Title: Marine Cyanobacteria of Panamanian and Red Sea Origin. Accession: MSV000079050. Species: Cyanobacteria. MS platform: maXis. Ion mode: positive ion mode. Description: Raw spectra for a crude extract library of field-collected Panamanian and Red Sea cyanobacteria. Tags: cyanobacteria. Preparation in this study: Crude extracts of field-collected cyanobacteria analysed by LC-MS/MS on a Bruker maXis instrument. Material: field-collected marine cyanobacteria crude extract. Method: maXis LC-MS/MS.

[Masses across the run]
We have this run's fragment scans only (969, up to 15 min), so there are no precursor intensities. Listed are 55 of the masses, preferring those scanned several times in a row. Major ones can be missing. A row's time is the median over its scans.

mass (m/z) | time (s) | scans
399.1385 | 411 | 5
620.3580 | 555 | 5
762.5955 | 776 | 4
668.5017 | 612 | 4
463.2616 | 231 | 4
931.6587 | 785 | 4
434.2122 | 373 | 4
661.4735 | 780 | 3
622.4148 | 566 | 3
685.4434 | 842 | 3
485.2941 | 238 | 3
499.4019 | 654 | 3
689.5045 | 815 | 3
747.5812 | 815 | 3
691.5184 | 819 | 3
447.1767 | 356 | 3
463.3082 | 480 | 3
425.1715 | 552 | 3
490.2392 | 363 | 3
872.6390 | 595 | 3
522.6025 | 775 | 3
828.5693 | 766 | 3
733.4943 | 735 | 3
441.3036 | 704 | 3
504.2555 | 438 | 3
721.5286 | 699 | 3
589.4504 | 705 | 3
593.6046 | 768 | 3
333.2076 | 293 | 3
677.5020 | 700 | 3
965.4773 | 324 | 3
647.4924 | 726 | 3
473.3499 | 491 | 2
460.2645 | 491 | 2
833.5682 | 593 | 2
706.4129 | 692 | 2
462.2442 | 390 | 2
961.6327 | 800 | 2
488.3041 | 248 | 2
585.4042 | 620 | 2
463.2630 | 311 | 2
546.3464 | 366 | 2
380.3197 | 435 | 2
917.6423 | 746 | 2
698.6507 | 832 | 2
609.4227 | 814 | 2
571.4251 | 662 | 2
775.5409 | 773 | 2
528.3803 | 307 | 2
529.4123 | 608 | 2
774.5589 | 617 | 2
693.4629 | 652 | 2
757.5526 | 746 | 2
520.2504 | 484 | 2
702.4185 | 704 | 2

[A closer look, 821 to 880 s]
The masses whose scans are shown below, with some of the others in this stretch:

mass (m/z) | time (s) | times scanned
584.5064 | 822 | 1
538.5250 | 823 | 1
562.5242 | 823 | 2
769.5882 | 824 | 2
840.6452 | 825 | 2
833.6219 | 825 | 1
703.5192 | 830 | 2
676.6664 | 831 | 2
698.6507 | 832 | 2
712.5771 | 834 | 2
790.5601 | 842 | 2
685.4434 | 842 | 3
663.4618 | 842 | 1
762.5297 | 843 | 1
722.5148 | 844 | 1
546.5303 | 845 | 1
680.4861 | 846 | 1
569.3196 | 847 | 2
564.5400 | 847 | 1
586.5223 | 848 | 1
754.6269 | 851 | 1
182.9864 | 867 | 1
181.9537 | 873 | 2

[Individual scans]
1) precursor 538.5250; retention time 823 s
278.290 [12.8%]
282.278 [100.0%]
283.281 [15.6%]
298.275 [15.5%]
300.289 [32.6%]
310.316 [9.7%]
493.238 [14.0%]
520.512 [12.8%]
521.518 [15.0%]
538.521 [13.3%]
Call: Best ion formula, uncertain: C34H68NO3+.
Assigned peaks:
- 538.521 precursor
- 520.512 C34H66NO2+ (H2O lost)
- 300.289 C18H38NO2+
- 298.275 C18H36NO2+
- 282.278 C18H36NO+

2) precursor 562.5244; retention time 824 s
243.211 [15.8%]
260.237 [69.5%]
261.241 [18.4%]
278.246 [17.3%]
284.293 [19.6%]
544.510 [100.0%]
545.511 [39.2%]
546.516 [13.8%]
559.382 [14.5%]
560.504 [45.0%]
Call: A weak lead: Cer 36:3;O2, C36H67NO3, [M+H]+.
Assigned peaks:
- 544.510 C36H66NO2+ (H2O lost)
- 284.293 C18H38NO+
- 278.246 C18H32NO+
- 260.237 C18H30N+
- 243.211 C18H27+

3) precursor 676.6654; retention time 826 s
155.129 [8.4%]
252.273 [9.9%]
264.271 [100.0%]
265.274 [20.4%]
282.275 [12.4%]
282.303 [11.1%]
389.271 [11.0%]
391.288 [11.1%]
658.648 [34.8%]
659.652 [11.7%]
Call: Lipid Cer 44:2;O2 (C44H85NO3, [M+H]+); chains and positions are not fixed.
Assigned peaks:
- 658.648 C44H84NO2+ (H2O lost)
- 264.271 C18H34N+

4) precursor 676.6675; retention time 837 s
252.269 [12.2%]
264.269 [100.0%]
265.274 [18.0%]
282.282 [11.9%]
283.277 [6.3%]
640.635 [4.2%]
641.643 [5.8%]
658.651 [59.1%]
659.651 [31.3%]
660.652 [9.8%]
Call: Best ion formula, uncertain: C44H86NO3+.
Assigned peaks:
- 658.651 C44H84NO2+ (H2O lost)
- 640.635 C44H82NO+ (2 H2O lost)
- 282.282 C18H36NO+
- 264.269 C18H34N+
- 252.269 C17H34N+

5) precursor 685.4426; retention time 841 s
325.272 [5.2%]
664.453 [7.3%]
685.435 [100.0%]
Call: Best ion formula, uncertain: C42H63NaO4P+. This ion alone may not settle the call.

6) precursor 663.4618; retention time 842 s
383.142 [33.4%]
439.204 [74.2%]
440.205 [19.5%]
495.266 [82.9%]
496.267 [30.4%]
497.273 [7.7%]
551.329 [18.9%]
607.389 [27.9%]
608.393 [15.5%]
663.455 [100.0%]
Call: [M+H]+ of C42H63O4P, probably Tris(2,4-di-tert-butylphenyl)phosphate, CC(C)(C)c1ccc(OP(=O)(Oc2ccc(C(C)(C)C)cc2C(C)(C)C)Oc2ccc(C(C)(C)C)cc2C(C)(C)C)c(C(C)(C)C)c1. Class: Organic phosphoric acids and derivatives.
Ranked candidates for C42H63O4P [M+H]+:
- Tris(2,4-di-tert-butylphenyl)phosphate, CC(C)(C)c1ccc(OP(=O)(Oc2ccc(C(C)(C)C)cc2C(C)(C)C)Oc2ccc(C(C)(C)C)cc2C(C)(C)C)c(C(C)(C)C)c1: 73%
- something else: 27%
Assigned peaks:
- 663.455 precursor
- 607.389 C38H56O4P+ (C4H8 lost)
- 551.329 C34H48O4P+
- 495.266 C30H40O4P+
- 439.204 C26H32O4P+
- 383.142 C22H24O4P+

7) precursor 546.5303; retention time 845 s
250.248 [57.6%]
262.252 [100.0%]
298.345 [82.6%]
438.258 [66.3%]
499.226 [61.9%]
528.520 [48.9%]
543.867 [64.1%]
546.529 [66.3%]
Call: Best ion formula, uncertain: C36H68NO2+. This ion alone may not settle the call.

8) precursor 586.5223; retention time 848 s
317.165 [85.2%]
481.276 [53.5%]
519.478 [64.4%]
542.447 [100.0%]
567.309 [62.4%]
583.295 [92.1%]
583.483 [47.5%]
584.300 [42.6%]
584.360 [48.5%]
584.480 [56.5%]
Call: Composition C36H69NNaO3+; not identified further. This ion alone may not settle the call.

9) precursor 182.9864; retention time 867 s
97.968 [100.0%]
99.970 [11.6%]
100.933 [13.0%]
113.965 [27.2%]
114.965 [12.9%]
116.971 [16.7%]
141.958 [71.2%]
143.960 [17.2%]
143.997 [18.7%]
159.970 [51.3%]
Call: Reads as inorganic or metal-containing ion.

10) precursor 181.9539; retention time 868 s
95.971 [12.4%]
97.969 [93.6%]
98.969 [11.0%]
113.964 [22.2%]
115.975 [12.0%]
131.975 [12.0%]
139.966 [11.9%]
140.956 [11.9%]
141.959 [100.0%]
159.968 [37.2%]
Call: Reads as inorganic or metal-containing ion.

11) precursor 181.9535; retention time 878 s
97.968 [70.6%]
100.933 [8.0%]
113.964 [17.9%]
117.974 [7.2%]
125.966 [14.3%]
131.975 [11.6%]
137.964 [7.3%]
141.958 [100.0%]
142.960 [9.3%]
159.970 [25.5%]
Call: Reads as inorganic or metal-containing ion.

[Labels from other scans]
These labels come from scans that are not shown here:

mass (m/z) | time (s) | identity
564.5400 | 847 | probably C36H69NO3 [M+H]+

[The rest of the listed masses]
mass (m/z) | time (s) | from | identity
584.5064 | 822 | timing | probably [M+Na]+ of the molecule that gives 562.5242 (tentatively Cer 36:3;O2)
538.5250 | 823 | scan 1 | tentatively C34H68NO3+
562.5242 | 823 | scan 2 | tentatively Cer 36:3;O2, C36H67NO3 [M+H]+
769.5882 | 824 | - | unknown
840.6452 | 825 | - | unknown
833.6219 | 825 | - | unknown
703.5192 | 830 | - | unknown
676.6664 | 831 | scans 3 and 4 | Cer 44:2;O2, C44H85NO3 [M+H]+
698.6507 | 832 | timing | probably [M+Na]+ of the molecule that gives 676.6664 (Cer 44:2;O2)
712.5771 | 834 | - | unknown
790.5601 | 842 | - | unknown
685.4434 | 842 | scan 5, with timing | probably [M+Na]+ of the molecule that gives 663.4618 (likely Tris(2,4-di-tert-butylphenyl)phosphate), usually a lab contaminant
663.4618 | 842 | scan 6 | likely Tris(2,4-di-tert-butylphenyl)phosphate, C42H63O4P [M+H]+, usually a lab contaminant
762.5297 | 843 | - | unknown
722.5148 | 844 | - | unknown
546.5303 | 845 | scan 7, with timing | probably [M+H-H2O]+ of the molecule that gives 564.5400 (C36H69NO3)
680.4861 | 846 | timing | probably [M+NH4]+ of the molecule that gives 663.4618 (likely Tris(2,4-di-tert-butylphenyl)phosphate), usually a lab contaminant
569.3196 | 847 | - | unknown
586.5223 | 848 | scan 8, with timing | probably [M+Na]+ of the molecule that gives 564.5400 (C36H69NO3)
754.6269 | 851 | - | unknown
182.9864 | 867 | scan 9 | probably an inorganic or metal-containing ion
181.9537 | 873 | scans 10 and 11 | probably an inorganic or metal-containing ion

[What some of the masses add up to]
- At 823 s, 2 masses probably come from one molecule, tentatively Cer 36:3;O2 (C36H67NO3): 562.5242 [M+H]+ and 584.5064 [M+Na]+.
- At 831 s, 2 masses probably come from one molecule, Cer 44:2;O2 (C44H85NO3): 676.6664 [M+H]+ and 698.6507 [M+Na]+.
- At 842 s, 3 masses probably come from one molecule, likely Tris(2,4-di-tert-butylphenyl)phosphate (C42H63O4P), usually a lab contaminant: 663.4618 [M+H]+, 685.4434 [M+Na]+ and 680.4861 [M+NH4]+.
- At 847 s, 3 masses probably come from one molecule, C36H69NO3: 564.5400 [M+H]+, 586.5223 [M+Na]+ and 546.5303 [M+H-H2O]+.